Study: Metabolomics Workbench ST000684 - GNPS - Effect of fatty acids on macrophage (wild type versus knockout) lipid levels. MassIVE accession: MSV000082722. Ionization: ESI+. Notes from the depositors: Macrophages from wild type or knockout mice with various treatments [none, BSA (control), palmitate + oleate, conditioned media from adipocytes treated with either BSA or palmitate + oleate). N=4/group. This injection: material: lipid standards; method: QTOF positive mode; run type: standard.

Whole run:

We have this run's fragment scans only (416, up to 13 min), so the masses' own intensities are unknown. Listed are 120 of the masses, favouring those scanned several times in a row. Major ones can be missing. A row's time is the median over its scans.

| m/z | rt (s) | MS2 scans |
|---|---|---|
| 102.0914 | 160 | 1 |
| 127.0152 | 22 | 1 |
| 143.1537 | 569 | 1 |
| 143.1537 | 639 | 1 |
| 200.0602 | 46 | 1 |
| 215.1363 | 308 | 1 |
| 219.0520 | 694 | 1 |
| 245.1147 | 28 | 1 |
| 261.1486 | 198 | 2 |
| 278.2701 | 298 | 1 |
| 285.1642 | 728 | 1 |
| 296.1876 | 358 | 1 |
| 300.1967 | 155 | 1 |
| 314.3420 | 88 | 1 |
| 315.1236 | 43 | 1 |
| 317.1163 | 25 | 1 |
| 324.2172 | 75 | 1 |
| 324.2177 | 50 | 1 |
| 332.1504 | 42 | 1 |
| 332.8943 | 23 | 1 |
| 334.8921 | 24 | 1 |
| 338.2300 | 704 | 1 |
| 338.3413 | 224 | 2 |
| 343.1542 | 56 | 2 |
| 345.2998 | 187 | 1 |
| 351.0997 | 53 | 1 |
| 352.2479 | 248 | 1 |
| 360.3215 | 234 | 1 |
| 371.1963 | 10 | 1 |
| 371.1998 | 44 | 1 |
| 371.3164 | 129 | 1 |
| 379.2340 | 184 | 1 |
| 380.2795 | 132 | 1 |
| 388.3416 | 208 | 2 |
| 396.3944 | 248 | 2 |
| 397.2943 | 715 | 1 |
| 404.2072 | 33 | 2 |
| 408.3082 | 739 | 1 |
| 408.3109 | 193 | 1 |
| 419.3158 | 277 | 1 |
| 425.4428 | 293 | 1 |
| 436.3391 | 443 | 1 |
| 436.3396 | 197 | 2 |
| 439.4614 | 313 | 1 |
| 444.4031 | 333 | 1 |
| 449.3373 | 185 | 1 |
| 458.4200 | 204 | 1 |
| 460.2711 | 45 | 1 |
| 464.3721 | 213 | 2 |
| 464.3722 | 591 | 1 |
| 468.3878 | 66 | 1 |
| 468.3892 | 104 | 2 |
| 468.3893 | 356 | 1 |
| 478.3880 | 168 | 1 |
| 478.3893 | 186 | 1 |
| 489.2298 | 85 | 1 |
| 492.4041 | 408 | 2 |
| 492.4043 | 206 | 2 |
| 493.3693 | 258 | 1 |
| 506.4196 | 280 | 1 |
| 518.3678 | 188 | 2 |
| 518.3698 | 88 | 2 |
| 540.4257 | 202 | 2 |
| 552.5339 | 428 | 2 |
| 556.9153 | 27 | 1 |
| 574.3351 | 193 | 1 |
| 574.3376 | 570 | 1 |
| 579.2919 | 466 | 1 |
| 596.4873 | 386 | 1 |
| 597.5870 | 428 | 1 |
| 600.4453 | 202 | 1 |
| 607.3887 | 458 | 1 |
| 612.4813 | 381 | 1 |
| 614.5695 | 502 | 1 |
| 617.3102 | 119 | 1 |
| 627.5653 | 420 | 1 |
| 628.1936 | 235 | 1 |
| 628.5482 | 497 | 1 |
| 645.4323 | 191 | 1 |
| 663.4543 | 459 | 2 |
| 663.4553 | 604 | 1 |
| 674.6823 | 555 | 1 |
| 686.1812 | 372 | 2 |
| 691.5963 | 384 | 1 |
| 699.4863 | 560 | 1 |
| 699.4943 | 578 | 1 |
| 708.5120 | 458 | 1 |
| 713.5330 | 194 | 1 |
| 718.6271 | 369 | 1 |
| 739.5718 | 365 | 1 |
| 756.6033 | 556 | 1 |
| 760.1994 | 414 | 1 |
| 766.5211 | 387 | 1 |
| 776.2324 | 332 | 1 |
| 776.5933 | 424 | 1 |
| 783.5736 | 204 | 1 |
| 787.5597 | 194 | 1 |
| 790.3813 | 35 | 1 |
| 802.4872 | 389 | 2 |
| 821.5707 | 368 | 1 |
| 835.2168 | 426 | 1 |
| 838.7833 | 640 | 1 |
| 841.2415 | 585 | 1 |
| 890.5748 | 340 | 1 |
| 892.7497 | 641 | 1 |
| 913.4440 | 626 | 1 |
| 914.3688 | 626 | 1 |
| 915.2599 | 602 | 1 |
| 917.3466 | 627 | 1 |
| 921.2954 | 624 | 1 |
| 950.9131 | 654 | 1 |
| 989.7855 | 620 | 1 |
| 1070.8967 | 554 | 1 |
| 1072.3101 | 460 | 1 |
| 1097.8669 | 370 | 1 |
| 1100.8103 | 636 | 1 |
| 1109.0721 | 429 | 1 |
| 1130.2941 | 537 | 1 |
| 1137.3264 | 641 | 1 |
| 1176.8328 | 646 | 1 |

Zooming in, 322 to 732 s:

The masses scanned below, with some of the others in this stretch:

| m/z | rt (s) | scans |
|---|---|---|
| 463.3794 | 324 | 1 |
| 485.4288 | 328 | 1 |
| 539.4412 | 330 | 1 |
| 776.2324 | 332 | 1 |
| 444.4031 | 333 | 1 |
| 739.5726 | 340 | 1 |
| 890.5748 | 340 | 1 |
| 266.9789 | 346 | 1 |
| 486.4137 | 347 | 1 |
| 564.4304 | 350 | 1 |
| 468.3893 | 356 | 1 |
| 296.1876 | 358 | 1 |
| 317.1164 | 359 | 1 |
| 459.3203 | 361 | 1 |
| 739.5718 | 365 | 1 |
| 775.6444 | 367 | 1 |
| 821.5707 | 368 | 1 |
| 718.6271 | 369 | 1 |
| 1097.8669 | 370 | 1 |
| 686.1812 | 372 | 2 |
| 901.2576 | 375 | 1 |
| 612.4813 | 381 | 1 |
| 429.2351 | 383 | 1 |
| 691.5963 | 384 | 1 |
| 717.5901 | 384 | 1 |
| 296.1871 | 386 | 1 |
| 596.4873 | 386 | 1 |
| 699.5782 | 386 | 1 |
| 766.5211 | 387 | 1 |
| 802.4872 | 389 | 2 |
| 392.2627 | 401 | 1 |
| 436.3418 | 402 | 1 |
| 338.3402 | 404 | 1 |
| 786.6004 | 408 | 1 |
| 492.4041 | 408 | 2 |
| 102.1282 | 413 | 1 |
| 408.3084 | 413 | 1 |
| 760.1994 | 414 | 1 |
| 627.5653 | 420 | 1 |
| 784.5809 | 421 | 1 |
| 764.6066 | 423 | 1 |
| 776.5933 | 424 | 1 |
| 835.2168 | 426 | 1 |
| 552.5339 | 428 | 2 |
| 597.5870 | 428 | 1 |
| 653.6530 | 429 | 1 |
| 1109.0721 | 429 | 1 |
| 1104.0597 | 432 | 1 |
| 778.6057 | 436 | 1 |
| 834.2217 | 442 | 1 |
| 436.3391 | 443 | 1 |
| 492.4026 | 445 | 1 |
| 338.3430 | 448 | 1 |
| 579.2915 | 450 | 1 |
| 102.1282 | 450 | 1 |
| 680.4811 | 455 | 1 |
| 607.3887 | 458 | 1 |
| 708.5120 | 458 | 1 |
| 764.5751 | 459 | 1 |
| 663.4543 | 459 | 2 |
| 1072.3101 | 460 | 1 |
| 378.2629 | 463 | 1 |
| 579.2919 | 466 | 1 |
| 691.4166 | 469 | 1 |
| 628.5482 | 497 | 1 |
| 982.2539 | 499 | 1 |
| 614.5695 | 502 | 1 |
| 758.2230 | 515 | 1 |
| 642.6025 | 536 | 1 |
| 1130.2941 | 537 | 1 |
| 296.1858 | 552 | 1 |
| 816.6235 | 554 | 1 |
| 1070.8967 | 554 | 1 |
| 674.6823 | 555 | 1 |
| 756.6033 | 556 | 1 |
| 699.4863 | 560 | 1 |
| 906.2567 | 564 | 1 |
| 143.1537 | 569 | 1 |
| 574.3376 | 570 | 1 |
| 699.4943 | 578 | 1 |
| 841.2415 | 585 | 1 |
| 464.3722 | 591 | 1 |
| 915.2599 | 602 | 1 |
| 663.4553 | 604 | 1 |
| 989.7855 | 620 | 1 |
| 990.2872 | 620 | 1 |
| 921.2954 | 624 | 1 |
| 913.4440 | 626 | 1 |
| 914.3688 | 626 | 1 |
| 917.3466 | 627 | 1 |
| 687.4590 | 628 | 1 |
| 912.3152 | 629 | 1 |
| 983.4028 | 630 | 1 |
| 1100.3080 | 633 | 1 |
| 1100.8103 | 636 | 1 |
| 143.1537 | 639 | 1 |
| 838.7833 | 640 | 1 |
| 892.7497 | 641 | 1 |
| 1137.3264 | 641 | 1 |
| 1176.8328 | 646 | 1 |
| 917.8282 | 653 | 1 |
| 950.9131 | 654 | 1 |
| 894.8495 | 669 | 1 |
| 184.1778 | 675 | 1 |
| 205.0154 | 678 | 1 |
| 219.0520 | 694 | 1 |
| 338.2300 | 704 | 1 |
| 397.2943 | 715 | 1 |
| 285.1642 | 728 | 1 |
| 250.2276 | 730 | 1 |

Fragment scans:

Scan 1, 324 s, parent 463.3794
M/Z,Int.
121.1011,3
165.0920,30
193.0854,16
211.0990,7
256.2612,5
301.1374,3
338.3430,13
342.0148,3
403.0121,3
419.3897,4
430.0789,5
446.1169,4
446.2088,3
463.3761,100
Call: Ion formula probably C29H51O4+. This scan alone may not settle the call.
Chance of each structure for C29H50O4 [M+H]+:
Alpha-Tocospiro A, CC(=O)C1(O)C(C)=C(C)C(=O)C12CCC(C)(CCCC(C)CCCC(C)CCCC(C)C)O2: 0.11
CC(=O)C12OC(C)(CCCC(C)CCCC(C)CCCC(C)C)CCC1(O)C(=O)C(C)=C2C: 0.08
Cc1c(C)c2c(c(C(O)O)c1O)CCC(C)(CCCC(C)CCCC(C)CCCC(C)C)O2: 0.06
CC1=C2CCC(C)(CCCC(C)CCCC(C)CCCC(C)C)OC23OC3(C)C(C)(O)C1=O: 0.05
CC1=C(C)C(=O)C2(CCC(C)(CCCC(C)CCCC(C)CCCC(C)C)O2)C(C)(O)C1=O: 0.03
none of these: 0.67
Peak formulas, by exact mass:
121.1011 C9H13+
165.0920 C10H13O2+
193.0854 C11H13O3+
419.3897 C28H51O2+ (loss of CO2)
463.3761 precursor

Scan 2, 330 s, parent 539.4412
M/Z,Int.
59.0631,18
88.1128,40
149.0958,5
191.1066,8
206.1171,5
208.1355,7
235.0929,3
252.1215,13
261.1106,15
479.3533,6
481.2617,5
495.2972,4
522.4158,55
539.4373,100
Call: Ion formula C31H59N2O5+; adduct and structure open. This ion alone may not settle the call.
Peak formulas, by exact mass:
88.1128 C5H14N+
149.0958 C10H13O+
191.1066 C12H15O2+
206.1171 C12H16NO2+
252.1215 C13H18NO4+
261.1106 C15H17O4+
522.4158 C31H56NO5+ (loss of NH3)
539.4373 precursor

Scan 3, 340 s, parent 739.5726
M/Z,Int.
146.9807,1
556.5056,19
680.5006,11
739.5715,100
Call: Ion C40H81N2NaO6P+, likely [M+Na]+ of C40H81N2O6P; structure open.
Peak formulas, by exact mass:
680.5006 C37H72NNaO6P+ (loss of C3H9N)
739.5715 precursor

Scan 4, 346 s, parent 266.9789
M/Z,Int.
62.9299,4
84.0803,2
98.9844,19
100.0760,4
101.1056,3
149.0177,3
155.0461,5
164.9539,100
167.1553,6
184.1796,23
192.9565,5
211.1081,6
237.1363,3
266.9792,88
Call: Likely inorganic or metal-containing ion.

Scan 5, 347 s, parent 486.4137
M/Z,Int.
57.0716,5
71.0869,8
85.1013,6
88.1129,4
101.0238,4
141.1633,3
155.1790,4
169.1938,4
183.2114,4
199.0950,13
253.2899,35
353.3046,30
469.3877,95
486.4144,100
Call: Ion C28H56NO5+, likely [M+NH4]+ of C28H52O5; structure open.
Peak formulas, by exact mass:
85.1013 C6H13+
101.0238 C4H5O3+
169.1938 C12H25+
183.2114 C13H27+
199.0950 C10H15O4+
253.2899 C18H37+
353.3046 C22H41O3+
469.3877 C28H53O5+ (loss of NH3)
486.4144 precursor

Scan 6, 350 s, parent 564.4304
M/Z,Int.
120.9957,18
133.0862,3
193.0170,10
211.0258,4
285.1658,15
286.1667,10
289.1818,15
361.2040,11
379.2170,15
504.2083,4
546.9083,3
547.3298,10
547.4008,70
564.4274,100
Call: Tentatively Propanoic acid, 3,3'-sulfonylbis-, didodecyl ester, CCCCCCCCCCCCOC(=O)CCS(=O)(=O)CCC(=O)OCCCCCCCCCCCC or a related isomer (C30H58O6S, [M+NH4]+).
Peak formulas, by exact mass:
120.9957 C3H5O3S+
193.0170 C6H9O5S+
211.0258 C6H11O6S+
285.1658 C19H25S+
286.1667 C14H24NO5+
289.1818 C15H29O3S+
379.2170 C18H35O6S+
547.4008 C30H59O6S+ (loss of NH3)
564.4274 precursor

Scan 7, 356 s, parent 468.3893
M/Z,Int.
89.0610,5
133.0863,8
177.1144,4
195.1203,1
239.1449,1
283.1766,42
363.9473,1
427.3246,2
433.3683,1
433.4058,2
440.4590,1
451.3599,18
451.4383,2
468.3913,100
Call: Tentatively Hexaethylene glycol monododecyl ether, CCCCCCCCCCCCOCCOCCOCCOCCOCCOCCO or a related isomer (C24H50O7, [M+NH4]+).
Chance of each structure for C24H50O7 [M+NH4]+:
Hexaethylene glycol monododecyl ether, CCCCCCCCCCCCOCCOCCOCCOCCOCCOCCO: 0.27
CCCCCCCCCCC(C)OCCOCCOCCOCCOCCOCCO (in silico): 0.04
CCCCCCCC(CCCC)OCCOCCOCCOCCOCCOCCO: 0.03
none of these: 0.66
Peak formulas, by exact mass:
283.1766 C12H27O7+
451.3599 C24H51O7+ (loss of NH3)
468.3913 precursor

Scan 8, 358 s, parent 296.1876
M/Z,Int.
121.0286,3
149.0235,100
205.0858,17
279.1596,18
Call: Likely Dibutyl phthalate, CCCCOC(=O)c1ccccc1C(=O)OCCCC or a close isomer (C16H22O4, [M+NH4]+).
Chance of each structure for C16H22O4 [M+NH4]+:
Dibutyl phthalate, CCCCOC(=O)c1ccccc1C(=O)OCCCC: 0.45
Diisobutyl phthalate, CC(C)COC(=O)c1ccccc1C(=O)OCC(C)C: 0.03
none of these: 0.52
Peak formulas, by exact mass:
149.0235 C8H5O3+
279.1596 C16H23O4+ (loss of NH3)

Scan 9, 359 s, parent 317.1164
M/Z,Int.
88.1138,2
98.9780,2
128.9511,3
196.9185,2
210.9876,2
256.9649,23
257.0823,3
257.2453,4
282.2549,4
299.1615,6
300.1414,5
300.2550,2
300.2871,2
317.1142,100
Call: Comes out with scan 8, and together they fit one molecule, C16H22O4, as [M+NH4]+ there and [M+K]+ here. The ion is then C16H22KO4+.

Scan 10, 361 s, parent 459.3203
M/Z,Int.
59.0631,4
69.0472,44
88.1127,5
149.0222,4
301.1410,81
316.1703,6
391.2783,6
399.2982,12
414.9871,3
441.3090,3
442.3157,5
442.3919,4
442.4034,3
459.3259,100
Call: Losses from the precursor: C2H4O2 to 399.2982. Fragments with one fitting formula: 88.1127 C5H14N+.

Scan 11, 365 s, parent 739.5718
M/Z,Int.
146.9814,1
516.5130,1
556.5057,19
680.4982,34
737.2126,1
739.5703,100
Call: Ion C40H81N2NaO6P+, likely [M+Na]+ of C40H81N2O6P; structure open. Likely class: Sphingolipids.
Peak formulas, by exact mass:
680.4982 C37H72NNaO6P+ (loss of C3H9N)
739.5703 precursor

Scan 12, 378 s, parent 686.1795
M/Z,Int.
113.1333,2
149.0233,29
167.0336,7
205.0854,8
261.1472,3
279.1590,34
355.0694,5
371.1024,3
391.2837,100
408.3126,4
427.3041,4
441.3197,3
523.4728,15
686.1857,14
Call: Likely siloxane background ion. This scan alone may not settle the call.

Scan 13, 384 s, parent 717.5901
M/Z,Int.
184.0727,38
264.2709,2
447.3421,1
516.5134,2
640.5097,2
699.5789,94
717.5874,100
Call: Ion C40H82N2O6P+, likely [M+H]+ of C40H81N2O6P; structure open.
Peak formulas, by exact mass:
184.0727 C5H15NO4P+
699.5789 C40H80N2O5P+ (loss of H2O)
717.5874 precursor

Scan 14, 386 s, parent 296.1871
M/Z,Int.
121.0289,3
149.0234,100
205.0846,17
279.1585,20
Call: Likely Dibutyl phthalate, CCCCOC(=O)c1ccccc1C(=O)OCCCC or a close isomer (C16H22O4, [M+NH4]+).
Chance of each structure for C16H22O4 [M+NH4]+:
Dibutyl phthalate, CCCCOC(=O)c1ccccc1C(=O)OCCCC: 0.45
Diisobutyl phthalate, CC(C)COC(=O)c1ccccc1C(=O)OCC(C)C: 0.03
none of these: 0.52
Peak formulas, by exact mass:
149.0234 C8H5O3+
279.1585 C16H23O4+ (loss of NH3)

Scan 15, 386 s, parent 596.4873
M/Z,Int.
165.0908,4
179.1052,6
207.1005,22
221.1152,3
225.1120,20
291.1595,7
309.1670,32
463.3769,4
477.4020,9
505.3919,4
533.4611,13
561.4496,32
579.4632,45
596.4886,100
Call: Ion formula probably C35H66NO6+.
Peak formulas, by exact mass:
165.0908 C10H13O2+
179.1052 C11H15O2+
207.1005 C12H15O3+
225.1120 C12H17O4+
291.1595 C17H23O4+
463.3769 C29H51O4+
561.4496 C35H61O5+ (loss of H2O + NH3)
579.4632 C35H63O6+ (loss of NH3)
596.4886 precursor

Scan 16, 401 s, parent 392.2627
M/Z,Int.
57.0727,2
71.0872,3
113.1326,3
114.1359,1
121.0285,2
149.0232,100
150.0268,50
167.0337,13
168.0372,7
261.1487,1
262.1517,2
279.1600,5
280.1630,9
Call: Ion formula probably C19H38NO7+. This spectrum alone may not be enough to confirm it.
Peak formulas, by exact mass:
149.0232 C8H5O3+
167.0337 C8H7O4+
279.1600 C16H23O4+

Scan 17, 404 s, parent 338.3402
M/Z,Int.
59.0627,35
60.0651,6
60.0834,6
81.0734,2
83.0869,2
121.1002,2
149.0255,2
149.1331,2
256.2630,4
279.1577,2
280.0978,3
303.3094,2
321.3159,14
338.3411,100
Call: Ion formula C22H44NO+; adduct and structure open.

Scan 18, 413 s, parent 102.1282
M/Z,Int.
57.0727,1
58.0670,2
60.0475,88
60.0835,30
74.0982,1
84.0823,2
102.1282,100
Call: Ion formula probably C6H16N+.

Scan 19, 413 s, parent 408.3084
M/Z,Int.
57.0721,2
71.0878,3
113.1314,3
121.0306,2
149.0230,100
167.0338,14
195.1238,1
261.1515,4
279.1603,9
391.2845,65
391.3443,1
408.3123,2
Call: Ion C24H42NO4+, likely [M+NH4]+ of C24H38O4; structure open.
Peak formulas, by exact mass:
149.0230 C8H5O3+
167.0338 C8H7O4+
279.1603 C16H23O4+
391.2845 C24H39O4+ (loss of NH3)
408.3123 precursor

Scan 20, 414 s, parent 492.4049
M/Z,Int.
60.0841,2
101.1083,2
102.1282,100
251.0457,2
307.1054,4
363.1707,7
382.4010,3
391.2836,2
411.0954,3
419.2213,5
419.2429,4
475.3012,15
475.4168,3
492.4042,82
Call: Ion formula probably C30H54NO4+. This spectrum alone may not be enough to confirm it.

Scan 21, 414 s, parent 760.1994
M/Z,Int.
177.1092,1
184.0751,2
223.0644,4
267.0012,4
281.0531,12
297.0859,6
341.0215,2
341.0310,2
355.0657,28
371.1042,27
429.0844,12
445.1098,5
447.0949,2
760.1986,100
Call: Likely siloxane background ion.

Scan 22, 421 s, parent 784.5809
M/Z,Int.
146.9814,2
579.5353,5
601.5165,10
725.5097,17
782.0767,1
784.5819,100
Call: A weak lead: PC 34:0, C42H84NO8P, [M+Na]+.
Peak formulas, by exact mass:
146.9814 C2H5NaO4P+
725.5097 C39H75NaO8P+ (loss of C3H9N)
784.5819 precursor

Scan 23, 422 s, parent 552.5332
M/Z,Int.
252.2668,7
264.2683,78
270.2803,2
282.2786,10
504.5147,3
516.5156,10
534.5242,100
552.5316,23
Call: ceramide; Cer 18:1;O2/17:0; C35H69NO3; [M+H]+.
Peak formulas, by exact mass:
252.2668 C17H34N+
264.2683 C18H34N+
282.2786 C18H36NO+
516.5156 C35H66NO+ (loss of 2 H2O)
534.5242 C35H68NO2+ (loss of H2O)
552.5316 precursor

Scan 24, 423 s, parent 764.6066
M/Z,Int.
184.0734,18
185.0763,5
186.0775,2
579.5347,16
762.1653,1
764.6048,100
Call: A weak lead: PC 34:0, C42H84NO8P, [M+H]+. The selected precursor is its M+2 isotope peak.

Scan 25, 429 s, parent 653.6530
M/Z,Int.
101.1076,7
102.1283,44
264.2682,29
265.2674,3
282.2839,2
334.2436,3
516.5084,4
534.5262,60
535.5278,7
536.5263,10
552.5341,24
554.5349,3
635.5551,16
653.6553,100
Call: Fragments with one fitting formula: 102.1283 C6H16N+, 101.1076 C5H13N2+. Ranked ion formulas (unconfirmed): C41H85N2O3+, score 0.15.

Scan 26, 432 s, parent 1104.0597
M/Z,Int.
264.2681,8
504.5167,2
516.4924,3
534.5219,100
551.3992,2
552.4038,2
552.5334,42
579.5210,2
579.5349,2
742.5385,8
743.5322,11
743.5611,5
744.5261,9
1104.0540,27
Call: Elutes with scan 23, and the two masses fit one molecule, C35H69NO3, as [M+H]+ there and [2M+H]+ here. The ion is then C70H139N2O6+.

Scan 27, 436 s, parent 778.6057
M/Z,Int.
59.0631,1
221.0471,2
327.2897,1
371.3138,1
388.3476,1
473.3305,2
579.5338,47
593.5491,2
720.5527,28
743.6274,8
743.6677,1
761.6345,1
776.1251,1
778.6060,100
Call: Ion formula probably C44H86NNaO6P+. This ion alone may not settle the call.

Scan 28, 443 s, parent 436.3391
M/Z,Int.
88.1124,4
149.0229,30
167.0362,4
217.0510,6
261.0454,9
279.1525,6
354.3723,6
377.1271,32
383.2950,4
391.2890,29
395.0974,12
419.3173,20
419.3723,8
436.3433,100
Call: Ion formula C26H46NO4+; adduct and structure open. This scan alone may not settle the call.

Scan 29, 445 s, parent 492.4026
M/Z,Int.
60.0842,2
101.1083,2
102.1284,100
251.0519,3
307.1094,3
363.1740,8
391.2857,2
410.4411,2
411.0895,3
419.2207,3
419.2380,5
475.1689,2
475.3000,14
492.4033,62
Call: Fragments with one fitting formula: 102.1284 C6H16N+. Ranked ion formulas (unconfirmed): C30H54NO4+, score 0.14.

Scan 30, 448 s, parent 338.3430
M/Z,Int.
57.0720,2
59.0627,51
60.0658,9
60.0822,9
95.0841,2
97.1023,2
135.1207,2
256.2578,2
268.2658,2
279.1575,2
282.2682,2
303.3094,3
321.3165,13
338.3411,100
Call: Ion formula C22H44NO+; adduct and structure open. This scan alone may not settle the call.

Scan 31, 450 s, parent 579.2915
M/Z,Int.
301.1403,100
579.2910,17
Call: Ion formula C32H44NaO8+; adduct and structure open. This scan alone may not settle the call.
Peak formulas, by exact mass:
301.1403 C16H22NaO4+
579.2910 precursor

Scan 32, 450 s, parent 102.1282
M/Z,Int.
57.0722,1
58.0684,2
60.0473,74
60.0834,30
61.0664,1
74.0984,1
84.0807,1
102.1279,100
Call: Ion formula probably C6H16N+.

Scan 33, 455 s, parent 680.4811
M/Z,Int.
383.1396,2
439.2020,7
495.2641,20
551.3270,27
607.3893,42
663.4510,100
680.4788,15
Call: Tentatively Tris(2,4-di-tert-butylphenyl)phosphate, CC(C)(C)c1ccc(OP(=O)(Oc2ccc(C(C)(C)C)cc2C(C)(C)C)Oc2ccc(C(C)(C)C)cc2C(C)(C)C)c(C(C)(C)C)c1 (C42H63O4P, [M+NH4]+).
Chance of each structure for C42H63O4P [M+NH4]+:
Tris(2,4-di-tert-butylphenyl)phosphate, CC(C)(C)c1ccc(OP(=O)(Oc2ccc(C(C)(C)C)cc2C(C)(C)C)Oc2ccc(C(C)(C)C)cc2C(C)(C)C)c(C(C)(C)C)c1: 0.50
tris(3,5-ditert-butylphenyl) phosphate, CC(C)(C)c1cc(OP(=O)(Oc2cc(C(C)(C)C)cc(C(C)(C)C)c2)Oc2cc(C(C)(C)C)cc(C(C)(C)C)c2)cc(C(C)(C)C)c1: 0.04
none of these: 0.46
Peak formulas, by exact mass:
439.2020 C26H32O4P+
495.2641 C30H40O4P+
551.3270 C34H48O4P+
607.3893 C38H56O4P+ (loss of C4H11N)
663.4510 C42H64O4P+ (loss of NH3)
680.4788 precursor

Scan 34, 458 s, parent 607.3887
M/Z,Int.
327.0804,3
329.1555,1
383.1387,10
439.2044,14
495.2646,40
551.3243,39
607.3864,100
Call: Ion C38H56O4P+, likely [M+H]+ of C38H55O4P; structure open.
Chance of each structure for C38H55O4P [M+H]+:
CC(C)(C)c1ccc(OP(=O)(Oc2ccc(C(C)(C)C)cc2C(C)(C)C)Oc2ccc(C(C)(C)C)cc2C(C)(C)C)cc1 (in silico): 0.16
(2-tert-butylphenyl) bis(2,4-ditert-butylphenyl) phosphate, CC(C)(C)c1ccc(OP(=O)(Oc2ccccc2C(C)(C)C)Oc2ccc(C(C)(C)C)cc2C(C)(C)C)c(C(C)(C)C)c1: 0.04
none of these: 0.80
Peak formulas, by exact mass:
383.1387 C22H24O4P+
439.2044 C26H32O4P+
495.2646 C30H40O4P+
551.3243 C34H48O4P+ (loss of C4H8)
607.3864 precursor

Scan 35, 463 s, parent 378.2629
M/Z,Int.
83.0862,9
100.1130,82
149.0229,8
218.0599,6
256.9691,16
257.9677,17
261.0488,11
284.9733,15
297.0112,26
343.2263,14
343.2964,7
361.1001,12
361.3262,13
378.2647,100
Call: Ion formula probably C22H36NO4+.
Peak formulas, by exact mass:
83.0862 C6H11+
100.1130 C6H14N+
149.0229 C8H5O3+
343.2263 C22H31O3+ (loss of H2O + NH3)
378.2647 precursor

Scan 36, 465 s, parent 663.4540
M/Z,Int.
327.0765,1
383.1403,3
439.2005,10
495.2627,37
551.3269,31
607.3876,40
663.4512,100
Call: Elutes with scan 33, and the two masses fit one molecule, C42H63O4P, as [M+NH4]+ there and [M+H]+ here. C42H63O4P, seen as [M+H]+. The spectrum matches Tris(2,4-di-tert-butylphenyl)phosphate, CC(C)(C)c1ccc(OP(=O)(Oc2ccc(C(C)(C)C)cc2C(C)(C)C)Oc2ccc(C(C)(C)C)cc2C(C)(C)C)c(C(C)(C)C)c1 (MSI level 2).
Peak formulas, by exact mass:
383.1403 C22H24O4P+
439.2005 C26H32O4P+
495.2627 C30H40O4P+
551.3269 C34H48O4P+
607.3876 C38H56O4P+ (loss of C4H8)
663.4512 precursor

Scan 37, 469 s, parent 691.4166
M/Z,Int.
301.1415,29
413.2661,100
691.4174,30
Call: Ion formula probably C40H60NaO8+. This scan alone may not settle the call.

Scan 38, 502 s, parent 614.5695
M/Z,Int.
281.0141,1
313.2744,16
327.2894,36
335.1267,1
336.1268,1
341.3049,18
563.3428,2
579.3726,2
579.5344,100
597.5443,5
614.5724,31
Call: [M+NH4]+ of DG 34:0, C37H72O5 (rule-based lipid annotation). Sum composition; the individual chains are not resolved.
Peak formulas, by exact mass:
313.2744 C19H37O3+
327.2894 C20H39O3+
341.3049 C21H41O3+
579.5344 C37H71O4+ (loss of H2O + NH3)
597.5443 C37H73O5+ (loss of NH3)
614.5724 precursor

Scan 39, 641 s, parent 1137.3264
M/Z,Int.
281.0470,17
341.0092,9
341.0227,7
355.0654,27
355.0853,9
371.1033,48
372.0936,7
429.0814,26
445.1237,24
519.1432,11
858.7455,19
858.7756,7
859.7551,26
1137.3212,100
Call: Likely siloxane background ion.

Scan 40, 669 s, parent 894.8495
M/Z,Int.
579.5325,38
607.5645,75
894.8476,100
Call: Ion C56H112NO6+, likely [M+NH4]+ of C56H108O6; structure open.
Peak formulas, by exact mass:
579.5325 C37H71O4+
607.5645 C39H75O4+
894.8476 precursor

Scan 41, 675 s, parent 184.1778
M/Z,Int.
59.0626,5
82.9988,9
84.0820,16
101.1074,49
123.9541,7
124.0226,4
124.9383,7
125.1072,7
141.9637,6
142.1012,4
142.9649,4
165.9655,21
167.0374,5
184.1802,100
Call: No annotation.

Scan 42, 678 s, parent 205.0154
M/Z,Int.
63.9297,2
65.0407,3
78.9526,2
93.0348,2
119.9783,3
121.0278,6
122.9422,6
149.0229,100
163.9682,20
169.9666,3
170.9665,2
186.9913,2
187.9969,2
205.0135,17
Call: Ion C10H5O5+, likely [M+H]+ of C10H4O5; structure open.
Chance of each structure for C10H4O5 [M+H]+:
c1ccc2c(c1)Oc1c3oc(c1O2)OO3: 0.12
none of these: 0.88
Peak formulas, by exact mass:
121.0278 C7H5O2+ (loss of C3O3)
149.0229 C8H5O3+ (loss of C2O2)
205.0135 precursor

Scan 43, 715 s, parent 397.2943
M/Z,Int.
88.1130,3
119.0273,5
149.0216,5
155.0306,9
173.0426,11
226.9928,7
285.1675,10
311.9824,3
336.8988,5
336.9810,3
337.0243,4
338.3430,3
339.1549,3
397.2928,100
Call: Fragments with one fitting formula: 88.1130 C5H14N+.

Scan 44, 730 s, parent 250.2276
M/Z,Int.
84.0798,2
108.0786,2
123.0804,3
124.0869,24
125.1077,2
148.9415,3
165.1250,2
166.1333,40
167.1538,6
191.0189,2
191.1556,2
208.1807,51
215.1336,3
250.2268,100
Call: Ion C15H28N3+, likely [M+H]+ of C15H27N3; structure open.
Peak formulas, by exact mass:
124.0869 C6H10N3+
166.1333 C9H16N3+ (loss of C6H12)
167.1538 C10H19N2+ (loss of C5H9N)
208.1807 C12H22N3+ (loss of C3H6)
250.2268 precursor

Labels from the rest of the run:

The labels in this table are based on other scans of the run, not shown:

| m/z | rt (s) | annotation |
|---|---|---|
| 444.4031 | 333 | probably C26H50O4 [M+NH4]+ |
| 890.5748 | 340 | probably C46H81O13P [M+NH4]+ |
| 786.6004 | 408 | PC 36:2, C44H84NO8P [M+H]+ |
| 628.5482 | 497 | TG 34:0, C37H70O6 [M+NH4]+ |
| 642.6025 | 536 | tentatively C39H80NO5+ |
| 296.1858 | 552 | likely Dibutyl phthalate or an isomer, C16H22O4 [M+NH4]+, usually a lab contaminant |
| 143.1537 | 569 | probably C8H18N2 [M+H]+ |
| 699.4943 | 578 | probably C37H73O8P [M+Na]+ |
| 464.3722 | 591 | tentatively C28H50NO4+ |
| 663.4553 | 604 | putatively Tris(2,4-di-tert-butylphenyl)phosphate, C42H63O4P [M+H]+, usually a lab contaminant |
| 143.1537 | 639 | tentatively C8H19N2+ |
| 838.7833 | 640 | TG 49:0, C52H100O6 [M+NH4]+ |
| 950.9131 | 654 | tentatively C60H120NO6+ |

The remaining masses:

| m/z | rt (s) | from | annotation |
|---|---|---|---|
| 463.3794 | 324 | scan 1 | tentatively C29H51O4+ |
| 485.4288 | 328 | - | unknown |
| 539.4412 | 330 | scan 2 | probably C31H59N2O5+ |
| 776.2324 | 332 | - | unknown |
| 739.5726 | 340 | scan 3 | probably C40H81N2O6P [M+Na]+ |
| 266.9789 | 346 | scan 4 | probably an inorganic or metal-containing ion |
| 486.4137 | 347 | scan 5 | probably C28H52O5 [M+NH4]+ |
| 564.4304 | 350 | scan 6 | tentatively Propanoic acid, 3,3'-sulfonylbis-, didodecyl ester or an isomer, C30H58O6S [M+NH4]+, usually a lab contaminant |
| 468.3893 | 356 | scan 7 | tentatively Hexaethylene glycol monododecyl ether or an isomer, C24H50O7 [M+NH4]+, usually a lab contaminant |
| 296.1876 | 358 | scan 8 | likely Dibutyl phthalate or an isomer, C16H22O4 [M+NH4]+, usually a lab contaminant |
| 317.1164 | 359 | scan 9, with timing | probably [M+K]+ of the molecule that gives 296.1876 (likely Dibutyl phthalate or an isomer), usually a lab contaminant |
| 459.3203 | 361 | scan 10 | unknown |
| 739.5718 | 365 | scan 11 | probably C40H81N2O6P [M+Na]+ |
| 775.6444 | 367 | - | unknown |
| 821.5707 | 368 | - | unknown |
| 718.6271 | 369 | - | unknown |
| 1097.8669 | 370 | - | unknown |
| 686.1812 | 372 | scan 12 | probably a siloxane background ion |
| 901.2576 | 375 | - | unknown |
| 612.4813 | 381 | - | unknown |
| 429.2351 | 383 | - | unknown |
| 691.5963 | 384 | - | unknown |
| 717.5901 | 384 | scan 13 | probably C40H81N2O6P [M+H]+ |
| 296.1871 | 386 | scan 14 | likely Dibutyl phthalate or an isomer, C16H22O4 [M+NH4]+, usually a lab contaminant |
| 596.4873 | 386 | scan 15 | tentatively C35H66NO6+ |
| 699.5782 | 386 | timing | probably [M+H-H2O]+ of the molecule that gives 717.5901 (C40H81N2O6P) |
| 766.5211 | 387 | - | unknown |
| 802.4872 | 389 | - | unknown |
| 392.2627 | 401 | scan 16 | tentatively C19H38NO7+ |
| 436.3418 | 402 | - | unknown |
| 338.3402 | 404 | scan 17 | probably C22H44NO+ |
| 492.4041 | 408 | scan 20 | tentatively C30H54NO4+ |
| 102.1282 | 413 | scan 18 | tentatively C6H16N+ |
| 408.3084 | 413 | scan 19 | probably C24H38O4 [M+NH4]+ |
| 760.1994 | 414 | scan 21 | probably a siloxane background ion |
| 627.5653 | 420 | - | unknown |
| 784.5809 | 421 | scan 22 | tentatively PC 34:0, C42H84NO8P [M+Na]+ |
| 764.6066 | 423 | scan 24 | perhaps an isotope peak of C42H85NO8P+ |
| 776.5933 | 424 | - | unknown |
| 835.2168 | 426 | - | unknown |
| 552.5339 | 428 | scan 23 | Cer 18:1;O2/17:0, C35H69NO3 [M+H]+ |
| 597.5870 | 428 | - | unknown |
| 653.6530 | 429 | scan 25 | unknown |
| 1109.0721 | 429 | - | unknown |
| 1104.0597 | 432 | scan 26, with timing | probably [2M+H]+ of the molecule that gives 552.5339 (Cer 18:1;O2/17:0) |
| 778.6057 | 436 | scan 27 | tentatively C44H86NNaO6P+ |
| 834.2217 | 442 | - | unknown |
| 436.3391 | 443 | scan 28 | probably C26H46NO4+ |
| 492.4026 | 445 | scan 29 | unknown |
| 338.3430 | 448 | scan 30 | probably C22H44NO+ |
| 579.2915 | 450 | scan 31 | probably C32H44NaO8+ |
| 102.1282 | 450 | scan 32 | tentatively C6H16N+ |
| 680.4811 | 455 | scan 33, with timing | probably [M+NH4]+ of the molecule that gives 663.4543 (putatively Tris(2,4-di-tert-butylphenyl)phosphate), usually a lab contaminant |
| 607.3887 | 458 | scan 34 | probably C38H55O4P [M+H]+ |
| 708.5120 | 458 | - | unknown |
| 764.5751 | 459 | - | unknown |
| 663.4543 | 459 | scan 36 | putatively Tris(2,4-di-tert-butylphenyl)phosphate, C42H63O4P [M+H]+, usually a lab contaminant |
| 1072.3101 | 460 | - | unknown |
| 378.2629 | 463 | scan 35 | tentatively C22H36NO4+ |
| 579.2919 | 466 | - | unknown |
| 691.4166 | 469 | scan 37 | tentatively C40H60NaO8+ |
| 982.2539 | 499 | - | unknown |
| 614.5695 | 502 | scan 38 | DG 34:0, C37H72O5 [M+NH4]+ |
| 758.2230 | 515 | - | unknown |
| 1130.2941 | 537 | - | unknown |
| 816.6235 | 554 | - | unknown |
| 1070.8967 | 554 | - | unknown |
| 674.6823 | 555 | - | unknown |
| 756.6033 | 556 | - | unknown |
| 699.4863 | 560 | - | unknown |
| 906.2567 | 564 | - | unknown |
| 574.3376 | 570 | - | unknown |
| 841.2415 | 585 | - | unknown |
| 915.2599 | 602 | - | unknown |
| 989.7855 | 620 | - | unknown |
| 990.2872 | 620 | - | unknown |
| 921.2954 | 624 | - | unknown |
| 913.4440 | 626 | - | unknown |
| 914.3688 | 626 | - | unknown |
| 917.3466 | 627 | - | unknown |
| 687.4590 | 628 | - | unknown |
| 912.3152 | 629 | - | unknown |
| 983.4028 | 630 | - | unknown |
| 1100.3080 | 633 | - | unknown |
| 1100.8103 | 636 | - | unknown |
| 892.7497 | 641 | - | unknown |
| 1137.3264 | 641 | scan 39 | probably a siloxane background ion |
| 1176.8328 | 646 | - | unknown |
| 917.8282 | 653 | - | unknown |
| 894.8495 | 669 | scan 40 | probably C56H108O6 [M+NH4]+ |
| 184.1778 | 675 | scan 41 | unknown |
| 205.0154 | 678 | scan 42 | probably C10H4O5 [M+H]+ |
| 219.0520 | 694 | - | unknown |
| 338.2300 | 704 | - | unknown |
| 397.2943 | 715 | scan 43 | unknown |
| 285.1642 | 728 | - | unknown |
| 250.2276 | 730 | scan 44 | probably C15H27N3 [M+H]+ |

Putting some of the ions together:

- At 358 s, 2 masses probably come from one molecule, likely Dibutyl phthalate or an isomer (C16H22O4), usually a lab contaminant: 296.1876 [M+NH4]+ and 317.1164 [M+K]+.
- At 384 s, 2 masses probably come from one molecule, C40H81N2O6P: 717.5901 [M+H]+ and 699.5782 [M+H-H2O]+.
- At 428 s, 2 masses probably come from one molecule, Cer 18:1;O2/17:0 (C35H69NO3): 552.5339 [M+H]+ and 1104.0597 [2M+H]+.
- At 459 s, 2 masses probably come from one molecule, putatively Tris(2,4-di-tert-butylphenyl)phosphate (C42H63O4P), usually a lab contaminant: 663.4543 [M+H]+ and 680.4811 [M+NH4]+.